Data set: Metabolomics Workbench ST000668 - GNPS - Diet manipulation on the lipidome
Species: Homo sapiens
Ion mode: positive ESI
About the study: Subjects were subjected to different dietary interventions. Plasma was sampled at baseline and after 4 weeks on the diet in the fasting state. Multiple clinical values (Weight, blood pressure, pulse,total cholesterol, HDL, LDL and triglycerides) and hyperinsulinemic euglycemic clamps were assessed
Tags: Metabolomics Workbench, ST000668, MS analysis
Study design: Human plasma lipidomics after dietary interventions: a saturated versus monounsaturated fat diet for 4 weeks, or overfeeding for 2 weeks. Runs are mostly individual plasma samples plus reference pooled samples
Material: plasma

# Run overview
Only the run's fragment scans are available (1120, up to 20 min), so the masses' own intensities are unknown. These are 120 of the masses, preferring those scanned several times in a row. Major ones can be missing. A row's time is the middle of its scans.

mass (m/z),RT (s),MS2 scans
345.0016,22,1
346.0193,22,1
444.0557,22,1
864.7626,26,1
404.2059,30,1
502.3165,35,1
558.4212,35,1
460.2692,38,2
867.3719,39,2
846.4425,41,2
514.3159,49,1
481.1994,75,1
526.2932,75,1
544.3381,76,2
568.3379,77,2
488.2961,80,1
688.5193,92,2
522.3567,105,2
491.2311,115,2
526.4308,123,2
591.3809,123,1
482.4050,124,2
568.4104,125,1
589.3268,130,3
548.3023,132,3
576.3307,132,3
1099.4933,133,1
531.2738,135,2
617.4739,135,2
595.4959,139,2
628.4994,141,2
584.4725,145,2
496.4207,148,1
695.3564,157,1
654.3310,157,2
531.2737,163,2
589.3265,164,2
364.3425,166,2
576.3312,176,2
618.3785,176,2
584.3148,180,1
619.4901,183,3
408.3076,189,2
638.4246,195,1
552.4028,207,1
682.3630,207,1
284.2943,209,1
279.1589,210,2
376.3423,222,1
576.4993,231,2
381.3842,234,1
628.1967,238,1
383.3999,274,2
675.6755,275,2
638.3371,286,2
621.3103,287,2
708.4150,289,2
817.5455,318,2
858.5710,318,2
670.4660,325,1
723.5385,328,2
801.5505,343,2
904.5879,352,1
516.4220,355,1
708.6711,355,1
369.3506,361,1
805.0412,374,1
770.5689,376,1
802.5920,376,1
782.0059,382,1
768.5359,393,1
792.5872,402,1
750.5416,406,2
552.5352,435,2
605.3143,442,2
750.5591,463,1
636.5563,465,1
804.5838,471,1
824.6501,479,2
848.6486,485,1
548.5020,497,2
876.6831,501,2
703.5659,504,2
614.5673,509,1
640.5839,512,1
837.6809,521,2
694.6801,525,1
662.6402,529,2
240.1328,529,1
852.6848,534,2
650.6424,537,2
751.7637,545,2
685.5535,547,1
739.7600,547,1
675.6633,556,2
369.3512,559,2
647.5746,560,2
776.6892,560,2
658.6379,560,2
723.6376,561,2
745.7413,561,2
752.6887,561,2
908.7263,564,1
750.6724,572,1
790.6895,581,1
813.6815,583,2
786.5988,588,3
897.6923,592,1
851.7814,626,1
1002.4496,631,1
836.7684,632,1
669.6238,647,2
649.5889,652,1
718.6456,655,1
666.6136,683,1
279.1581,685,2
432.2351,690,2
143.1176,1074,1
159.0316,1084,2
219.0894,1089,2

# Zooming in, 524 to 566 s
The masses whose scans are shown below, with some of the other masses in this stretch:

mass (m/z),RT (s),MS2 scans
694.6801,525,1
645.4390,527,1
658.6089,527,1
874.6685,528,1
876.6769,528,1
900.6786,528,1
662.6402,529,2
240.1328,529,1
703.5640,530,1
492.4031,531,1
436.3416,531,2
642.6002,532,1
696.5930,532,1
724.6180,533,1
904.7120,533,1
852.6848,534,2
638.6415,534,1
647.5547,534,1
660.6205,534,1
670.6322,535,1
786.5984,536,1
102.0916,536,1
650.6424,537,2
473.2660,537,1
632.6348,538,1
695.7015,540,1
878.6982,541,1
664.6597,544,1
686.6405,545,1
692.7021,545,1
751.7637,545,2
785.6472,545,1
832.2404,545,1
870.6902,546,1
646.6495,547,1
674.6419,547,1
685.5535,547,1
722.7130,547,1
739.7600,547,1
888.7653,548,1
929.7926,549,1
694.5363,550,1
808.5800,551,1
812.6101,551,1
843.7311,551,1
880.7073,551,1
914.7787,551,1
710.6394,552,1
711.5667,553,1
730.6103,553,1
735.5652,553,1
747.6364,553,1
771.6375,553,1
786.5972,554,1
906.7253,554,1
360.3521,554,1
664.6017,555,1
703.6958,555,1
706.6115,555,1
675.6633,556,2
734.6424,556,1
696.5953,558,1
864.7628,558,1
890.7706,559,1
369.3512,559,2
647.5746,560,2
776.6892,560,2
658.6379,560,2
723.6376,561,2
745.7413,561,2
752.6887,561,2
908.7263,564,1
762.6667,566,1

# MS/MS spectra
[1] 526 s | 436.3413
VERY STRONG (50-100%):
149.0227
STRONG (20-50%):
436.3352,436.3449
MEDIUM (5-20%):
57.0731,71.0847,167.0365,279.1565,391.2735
Ion C26H46NO4+, likely [M+NH4]+ of C26H42O4; structure open. (p = 0.91). Class: Benzene and substituted derivatives.
Candidates for C26H42O4 [M+NH4]+, with the chance of each:
Dinonyl phthalate, CCCCCCCCCOC(=O)c1ccccc1C(=O)OCCCCCCCCC: 11%
Octyl decyl phthalate, CCCCCCCCCCOC(=O)c1ccccc1C(=O)OCCCCCCCC: 5%
1-O-heptyl 2-O-undecyl benzene-1,2-dicarboxylate, CCCCCCCCCCCOC(=O)c1ccccc1C(=O)OCCCCCCC: 4%
bis(2-ethylheptyl) benzene-1,2-dicarboxylate, CCCCCC(CC)COC(=O)c1ccccc1C(=O)OCC(CC)CCCCC: 3%
other: 77%
Annotated peaks:
71.0847 C5H11+
149.0227 C8H5O3+
436.3449 C26H46NO4+ (precursor)

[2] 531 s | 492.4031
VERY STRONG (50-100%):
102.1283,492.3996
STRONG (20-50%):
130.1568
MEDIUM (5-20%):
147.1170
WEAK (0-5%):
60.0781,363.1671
Small ions: 147.1170 C11H15+, 102.1283 C6H16N+. No confident formula. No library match.

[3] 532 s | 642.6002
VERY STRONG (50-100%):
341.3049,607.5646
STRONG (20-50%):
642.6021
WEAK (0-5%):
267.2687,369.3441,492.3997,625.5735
Level 3: DG 18:0_18:0 | C39H76O5 | [M+NH4]+.
Annotated peaks:
341.3049 C21H41O3+
607.5646 C39H75O4+ (H2O + NH3 lost)
642.6021 C39H80NO5+ (precursor)

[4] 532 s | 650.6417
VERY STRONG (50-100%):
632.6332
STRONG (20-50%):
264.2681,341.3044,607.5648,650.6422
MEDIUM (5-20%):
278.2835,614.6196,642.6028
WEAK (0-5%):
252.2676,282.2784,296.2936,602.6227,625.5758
Cer 18:1;O2/24:0, C42H83NO3, [M+H]+; ceramide by its class-specific fragments. Double-bond positions are not determined.
Annotated peaks:
264.2681 C18H34N+
278.2835 C19H36N+
282.2784 C18H36NO+
341.3044 C21H41O3+
614.6196 C42H80NO+ (2 H2O lost)
632.6332 C42H82NO2+ (H2O lost)
650.6422 C42H84NO3+ (precursor)

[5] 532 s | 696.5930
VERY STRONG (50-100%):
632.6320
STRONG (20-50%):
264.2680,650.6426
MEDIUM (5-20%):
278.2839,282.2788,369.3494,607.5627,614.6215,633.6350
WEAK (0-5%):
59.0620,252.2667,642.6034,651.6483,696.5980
Ion formula C45H78NO4+; adduct and structure open. A better scan would help confirm this. Some main peaks are unassigned, so the spectrum may be mixed.

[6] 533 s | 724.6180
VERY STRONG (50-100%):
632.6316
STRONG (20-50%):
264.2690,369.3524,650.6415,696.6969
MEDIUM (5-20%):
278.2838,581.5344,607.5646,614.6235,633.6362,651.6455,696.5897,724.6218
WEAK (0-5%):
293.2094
Ion formula probably C47H82NO4+. A better scan would help confirm this.

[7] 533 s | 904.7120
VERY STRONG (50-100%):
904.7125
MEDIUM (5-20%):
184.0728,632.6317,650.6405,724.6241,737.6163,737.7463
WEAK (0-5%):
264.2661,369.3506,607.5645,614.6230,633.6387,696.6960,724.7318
Ion formula probably C54H99NO7P+. A better scan would help confirm this. (p = 0.71).
Annotated peaks:
184.0728 C5H15NO4P+
369.3506 C27H45+
607.5645 C39H75O4+
614.6230 C42H80NO+
632.6317 C42H82NO2+
650.6405 C42H84NO3+
724.7318 C50H94NO+ (C4H5O6P lost)
737.6163 C45H86O5P+ (C9H13NO2 lost)
904.7125 C54H99NO7P+ (precursor)

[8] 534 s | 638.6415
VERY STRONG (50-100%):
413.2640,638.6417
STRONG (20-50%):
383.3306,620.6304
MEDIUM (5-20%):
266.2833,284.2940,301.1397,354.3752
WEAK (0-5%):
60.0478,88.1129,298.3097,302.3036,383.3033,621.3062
Ion formula probably C41H84NO3+. Some main peaks are unassigned, so the spectrum may be mixed.

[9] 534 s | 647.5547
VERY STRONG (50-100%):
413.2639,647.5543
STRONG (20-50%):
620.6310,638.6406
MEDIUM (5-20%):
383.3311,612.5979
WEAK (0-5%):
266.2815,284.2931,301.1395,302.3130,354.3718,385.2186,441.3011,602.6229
Elutes with scan 3, and the two masses fit one molecule, C39H76O5, as [M+NH4]+ there and [M+Na]+ here. The ion is then C39H76NaO5+.

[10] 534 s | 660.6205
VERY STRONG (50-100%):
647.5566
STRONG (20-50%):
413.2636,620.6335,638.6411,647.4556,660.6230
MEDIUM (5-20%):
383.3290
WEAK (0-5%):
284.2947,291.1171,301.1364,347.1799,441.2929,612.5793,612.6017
Ion formula probably C41H83NNaO3+. Another ion of the same compound would help confirm this. Some main peaks are unassigned, so the spectrum may be mixed.

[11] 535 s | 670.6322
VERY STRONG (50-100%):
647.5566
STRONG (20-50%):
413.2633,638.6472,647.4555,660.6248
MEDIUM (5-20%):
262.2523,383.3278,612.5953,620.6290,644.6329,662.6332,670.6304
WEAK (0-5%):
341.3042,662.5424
Ion formula probably C41H84NO5+. Some main peaks are unassigned, so the spectrum may be mixed.

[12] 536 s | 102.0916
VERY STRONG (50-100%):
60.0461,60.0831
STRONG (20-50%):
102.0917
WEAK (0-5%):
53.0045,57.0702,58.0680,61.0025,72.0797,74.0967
Ion formula probably C5H12NO+.

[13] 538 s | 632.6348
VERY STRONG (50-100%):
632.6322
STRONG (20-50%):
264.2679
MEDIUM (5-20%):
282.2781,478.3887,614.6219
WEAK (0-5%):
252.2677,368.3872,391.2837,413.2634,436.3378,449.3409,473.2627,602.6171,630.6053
Ion formula C42H82NO2+; adduct and structure open. (p = 1.00). Class: Sphingolipids.
Annotated peaks:
252.2677 C17H34N+
264.2679 C18H34N+
282.2781 C18H36NO+
614.6219 C42H80NO+ (H2O lost)
632.6322 C42H82NO2+ (precursor)

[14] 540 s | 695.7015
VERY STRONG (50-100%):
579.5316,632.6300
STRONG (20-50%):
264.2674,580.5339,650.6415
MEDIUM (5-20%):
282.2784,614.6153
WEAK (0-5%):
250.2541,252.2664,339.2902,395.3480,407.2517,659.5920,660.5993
Ion formula probably C44H91N2O3+. (p = 0.69).
Annotated peaks:
264.2674 C18H34N+
282.2784 C18H36NO+
632.6300 C42H82NO2+
650.6415 C42H84NO3+ (C2H7N lost)

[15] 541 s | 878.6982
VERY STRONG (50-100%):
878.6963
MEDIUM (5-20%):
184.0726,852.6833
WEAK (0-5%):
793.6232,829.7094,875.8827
Lipid: PC O-44:5 (C52H96NO7P, [M+H]+). Only the total of carbons and double bonds is known.
Annotated peaks:
184.0726 C5H15NO4P+
793.6232 C51H86O4P+
852.6833 C50H95NO7P+ (C2H2 lost)
878.6963 C52H97NO7P+ (precursor)

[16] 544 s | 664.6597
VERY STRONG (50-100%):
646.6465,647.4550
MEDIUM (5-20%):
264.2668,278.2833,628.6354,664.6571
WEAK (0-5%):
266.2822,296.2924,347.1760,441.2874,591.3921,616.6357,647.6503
Ion formula C43H86NO3+; adduct and structure open. Some main peaks are unassigned, so the spectrum may be mixed.

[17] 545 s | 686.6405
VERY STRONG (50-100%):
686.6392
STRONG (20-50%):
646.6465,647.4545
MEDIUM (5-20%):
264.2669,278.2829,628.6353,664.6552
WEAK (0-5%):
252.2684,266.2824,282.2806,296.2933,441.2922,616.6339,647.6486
Lipid Cer 43:1;O2 (C43H85NO3, [M+Na]+); chains and positions are not fixed. Another ion of the same compound would help confirm this. (p = 0.91).
Annotated peaks:
296.2933 C19H38NO+
686.6392 C43H85NNaO3+ (precursor)

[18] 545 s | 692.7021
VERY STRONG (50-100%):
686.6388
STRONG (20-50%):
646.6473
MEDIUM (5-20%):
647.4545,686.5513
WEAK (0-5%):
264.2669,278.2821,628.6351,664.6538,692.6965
Likely inorganic or metal-containing ion. (p = 0.65)

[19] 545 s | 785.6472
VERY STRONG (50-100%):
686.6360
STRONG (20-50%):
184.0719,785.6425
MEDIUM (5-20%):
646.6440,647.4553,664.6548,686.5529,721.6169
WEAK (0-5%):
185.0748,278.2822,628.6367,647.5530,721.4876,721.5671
Ion formula probably C45H90N2O6P+. A better scan would help confirm this. (p = 0.50).
Annotated peaks:
721.6169 C40H86N2O6P+ (C5H4 lost)
785.6425 C45H90N2O6P+ (precursor)

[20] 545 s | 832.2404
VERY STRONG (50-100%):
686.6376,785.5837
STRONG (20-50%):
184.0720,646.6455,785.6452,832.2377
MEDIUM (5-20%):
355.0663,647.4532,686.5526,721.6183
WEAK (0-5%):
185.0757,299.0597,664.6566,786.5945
Likely siloxane background ion. A better scan would help confirm this. (p = 0.93)

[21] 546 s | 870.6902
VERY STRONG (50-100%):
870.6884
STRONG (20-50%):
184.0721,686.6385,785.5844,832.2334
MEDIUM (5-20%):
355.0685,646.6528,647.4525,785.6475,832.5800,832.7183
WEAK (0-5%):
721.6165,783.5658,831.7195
Level 3: PC 42:2 | C50H96NO8P | [M+H]+.
Annotated peaks:
184.0721 C5H15NO4P+
870.6884 C50H97NO8P+ (precursor)

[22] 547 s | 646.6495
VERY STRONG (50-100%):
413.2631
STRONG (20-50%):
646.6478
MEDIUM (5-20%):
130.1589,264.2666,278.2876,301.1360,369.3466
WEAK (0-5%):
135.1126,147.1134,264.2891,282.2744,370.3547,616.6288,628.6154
Ion formula C43H84NO2+; adduct and structure open. A better scan would help confirm this. Some main peaks are unassigned, so the spectrum may be mixed.

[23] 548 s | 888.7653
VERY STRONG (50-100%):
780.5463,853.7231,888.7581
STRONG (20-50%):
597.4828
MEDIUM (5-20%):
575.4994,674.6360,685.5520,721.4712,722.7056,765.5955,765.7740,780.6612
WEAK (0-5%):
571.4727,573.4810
Ion formula C55H102NO7+; adduct and structure open. A better scan would help confirm this.

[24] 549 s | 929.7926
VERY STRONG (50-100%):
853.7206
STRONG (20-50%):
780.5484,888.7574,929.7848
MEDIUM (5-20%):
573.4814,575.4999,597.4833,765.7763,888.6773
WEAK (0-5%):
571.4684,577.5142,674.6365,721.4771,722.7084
Ion formula probably C57H105N2O7+. Another ion of the same compound would help confirm this.

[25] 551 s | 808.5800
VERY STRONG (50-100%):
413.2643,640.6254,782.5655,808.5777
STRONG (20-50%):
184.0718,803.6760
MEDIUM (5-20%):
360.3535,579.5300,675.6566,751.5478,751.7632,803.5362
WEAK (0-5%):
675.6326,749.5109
Likely the lipid PC 36:2 (C44H84NO8P, [M+Na]+). Another ion of the same compound would help confirm this. (p = 0.79).
Annotated peaks:
579.5300 C35H72NaO4+
640.6254 C40H82NO4+ (C4H2NaO4P lost)
749.5109 C41H75NaO8P+ (C3H9N lost)
808.5777 C44H84NNaO8P+ (precursor)

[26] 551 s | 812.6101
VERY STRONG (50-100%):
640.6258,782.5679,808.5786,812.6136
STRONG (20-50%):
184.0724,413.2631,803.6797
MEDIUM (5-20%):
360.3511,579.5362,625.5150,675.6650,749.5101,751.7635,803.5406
Ion formula probably C46H87NO8P+. A better scan would help confirm this.

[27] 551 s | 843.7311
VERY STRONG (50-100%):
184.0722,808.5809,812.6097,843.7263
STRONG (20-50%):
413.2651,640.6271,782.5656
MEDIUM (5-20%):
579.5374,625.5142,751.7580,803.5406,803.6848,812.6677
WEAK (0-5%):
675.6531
Fragments are those of a sphingomyelin. Mass fits SM 44:1;O2, C49H99N2O6P, as [M+H]+.
Annotated peaks:
184.0722 C5H15NO4P+
843.7263 C49H100N2O6P+ (precursor)

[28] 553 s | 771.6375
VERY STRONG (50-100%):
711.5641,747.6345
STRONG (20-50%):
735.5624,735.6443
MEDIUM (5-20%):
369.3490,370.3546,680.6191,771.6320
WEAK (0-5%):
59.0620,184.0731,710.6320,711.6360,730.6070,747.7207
Ion formula probably C44H88N2O6P+. A better scan would help confirm this.

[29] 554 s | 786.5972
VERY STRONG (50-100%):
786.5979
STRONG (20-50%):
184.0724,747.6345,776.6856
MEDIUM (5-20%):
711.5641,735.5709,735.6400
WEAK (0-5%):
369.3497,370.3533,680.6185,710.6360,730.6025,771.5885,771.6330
Comes out with scan 25, and the two masses fit one molecule, C44H84NO8P, as [M+Na]+ there and [M+H]+ here. Lipid: PC 36:2 (C44H84NO8P, [M+H]+).
Annotated peaks:
184.0724 C5H15NO4P+
369.3497 C27H45+
680.6185 C42H82NO5+ (C2H3O3P lost)
786.5979 C44H85NO8P+ (precursor)

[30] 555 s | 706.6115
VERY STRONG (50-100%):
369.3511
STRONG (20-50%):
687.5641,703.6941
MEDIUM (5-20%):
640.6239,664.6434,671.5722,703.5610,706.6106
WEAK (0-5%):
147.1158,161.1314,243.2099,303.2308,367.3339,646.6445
Lipid CE 20:4;O (C47H76O3, [M+NH4]+); chains and positions are not fixed. (p = 0.92).
Annotated peaks:
303.2308 C20H31O2+
367.3339 C27H43+
369.3511 C27H45+
671.5722 C47H75O2+ (H2O + NH3 lost)
706.6106 C47H80NO3+ (precursor)

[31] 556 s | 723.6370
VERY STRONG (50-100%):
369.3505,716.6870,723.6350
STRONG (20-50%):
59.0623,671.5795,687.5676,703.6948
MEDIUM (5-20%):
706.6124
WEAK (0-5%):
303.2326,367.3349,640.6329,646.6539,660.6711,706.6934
Ion formula probably C47H83N2O3+. Another ion of the same compound would help confirm this. Some main peaks are unassigned, so the spectrum may be mixed.

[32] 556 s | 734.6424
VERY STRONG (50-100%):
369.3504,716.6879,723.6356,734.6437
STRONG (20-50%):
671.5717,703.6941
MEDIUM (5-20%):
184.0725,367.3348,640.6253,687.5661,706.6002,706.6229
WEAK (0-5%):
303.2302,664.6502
Ion C49H84NO3+, likely [M+NH4]+ of C49H80O3; structure open. Some main peaks are unassigned, so the spectrum may be mixed.

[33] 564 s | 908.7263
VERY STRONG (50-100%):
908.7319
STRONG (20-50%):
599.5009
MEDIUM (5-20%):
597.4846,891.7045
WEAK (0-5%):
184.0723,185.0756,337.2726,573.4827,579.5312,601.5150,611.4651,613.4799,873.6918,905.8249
Ion C57H98NO7+, likely [M+NH4]+ of C57H94O7; structure open. (p = 0.95). Class: Glycerolipids.
Annotated peaks:
597.4846 C39H65O4+
599.5009 C39H67O4+
611.4651 C39H63O5+
891.7045 C57H95O7+ (NH3 lost)
908.7319 C57H98NO7+ (precursor)

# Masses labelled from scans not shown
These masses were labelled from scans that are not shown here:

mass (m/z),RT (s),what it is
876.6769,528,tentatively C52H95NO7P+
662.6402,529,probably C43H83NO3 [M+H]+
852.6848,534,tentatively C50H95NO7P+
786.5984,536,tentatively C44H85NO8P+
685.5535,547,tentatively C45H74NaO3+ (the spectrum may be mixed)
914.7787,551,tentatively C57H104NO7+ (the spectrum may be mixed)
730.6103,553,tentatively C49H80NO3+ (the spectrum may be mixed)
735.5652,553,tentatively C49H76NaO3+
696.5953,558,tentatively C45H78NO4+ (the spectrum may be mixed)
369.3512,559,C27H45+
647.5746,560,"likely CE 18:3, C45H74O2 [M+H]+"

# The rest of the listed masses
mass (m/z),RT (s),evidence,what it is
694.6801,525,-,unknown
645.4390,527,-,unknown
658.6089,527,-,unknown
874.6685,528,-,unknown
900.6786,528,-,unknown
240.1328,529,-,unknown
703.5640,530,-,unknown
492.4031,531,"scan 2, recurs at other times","unknown (perhaps background, or a peak's tail)"
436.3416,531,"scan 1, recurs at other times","probably C26H42O4 [M+NH4]+ (perhaps background, or a peak's tail)"
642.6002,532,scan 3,"DG 18:0_18:0, C39H76O5 [M+NH4]+"
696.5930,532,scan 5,probably C45H78NO4+ (the spectrum may be mixed)
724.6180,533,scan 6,tentatively C47H82NO4+
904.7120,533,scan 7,tentatively C54H99NO7P+
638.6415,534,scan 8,tentatively C41H84NO3+ (the spectrum may be mixed)
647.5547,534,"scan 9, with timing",probably [M+Na]+ of the molecule that gives 642.6002 (DG 18:0_18:0)
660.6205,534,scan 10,tentatively C41H83NNaO3+ (the spectrum may be mixed)
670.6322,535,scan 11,tentatively C41H84NO5+ (the spectrum may be mixed)
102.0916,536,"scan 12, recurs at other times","tentatively C5H12NO+ (perhaps background, or a peak's tail)"
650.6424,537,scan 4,"Cer 18:1;O2/24:0, C42H83NO3 [M+H]+"
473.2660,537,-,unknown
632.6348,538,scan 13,C42H82NO2+
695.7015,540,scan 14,tentatively C44H91N2O3+
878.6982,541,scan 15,"PC O-44:5, C52H96NO7P [M+H]+"
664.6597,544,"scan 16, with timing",probably [M+H]+ of the molecule that gives 686.6405 (likely Cer 43:1;O2)
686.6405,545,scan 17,"likely Cer 43:1;O2, C43H85NO3 [M+Na]+"
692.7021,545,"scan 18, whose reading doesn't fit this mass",unknown
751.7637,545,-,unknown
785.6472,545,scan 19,tentatively C45H90N2O6P+
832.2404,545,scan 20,probably a siloxane background ion
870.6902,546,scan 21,"PC 42:2, C50H96NO8P [M+H]+"
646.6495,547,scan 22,probably C43H84NO2+ (the spectrum may be mixed)
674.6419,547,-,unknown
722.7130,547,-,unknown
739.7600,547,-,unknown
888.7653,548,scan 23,probably C55H102NO7+
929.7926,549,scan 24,tentatively C57H105N2O7+
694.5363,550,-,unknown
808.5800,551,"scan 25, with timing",probably [M+Na]+ of the molecule that gives 786.5972 (PC 36:2)
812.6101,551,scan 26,tentatively C46H87NO8P+
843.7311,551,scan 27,"SM 44:1;O2, C49H99N2O6P [M+H]+"
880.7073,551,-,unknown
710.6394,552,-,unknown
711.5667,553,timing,probably [M+Na]+ of the molecule that gives 706.6115 (CE 20:4;O)
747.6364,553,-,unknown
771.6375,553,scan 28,tentatively C44H88N2O6P+
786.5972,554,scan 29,"PC 36:2, C44H84NO8P [M+H]+"
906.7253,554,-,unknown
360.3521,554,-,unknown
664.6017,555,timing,probably [M+NH4]+ of the molecule that gives 647.5746 (likely CE 18:3)
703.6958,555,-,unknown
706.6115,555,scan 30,"CE 20:4;O, C47H76O3 [M+NH4]+"
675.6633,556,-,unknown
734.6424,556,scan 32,probably C49H80O3 [M+NH4]+ (the spectrum may be mixed)
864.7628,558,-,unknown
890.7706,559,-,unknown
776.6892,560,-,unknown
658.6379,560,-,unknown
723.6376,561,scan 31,tentatively C47H83N2O3+ (the spectrum may be mixed)
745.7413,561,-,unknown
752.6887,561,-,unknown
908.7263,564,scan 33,probably C57H94O7 [M+NH4]+
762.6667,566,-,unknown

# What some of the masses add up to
- At 532 s, 2 masses probably come from one molecule, DG 18:0_18:0 (C39H76O5): 642.6002 [M+NH4]+ and 647.5547 [M+Na]+.
- At 545 s, 2 masses probably come from one molecule, likely Cer 43:1;O2 (C43H85NO3): 686.6405 [M+Na]+ and 664.6597 [M+H]+.
- At 554 s, 2 masses probably come from one molecule, PC 36:2 (C44H84NO8P): 786.5972 [M+H]+ and 808.5800 [M+Na]+.
- At 555 s, 2 masses probably come from one molecule, CE 20:4;O (C47H76O3): 706.6115 [M+NH4]+ and 711.5667 [M+Na]+.
- At 560 s, 2 masses probably come from one molecule, likely CE 18:3 (C45H74O2): 647.5746 [M+H]+ and 664.6017 [M+NH4]+.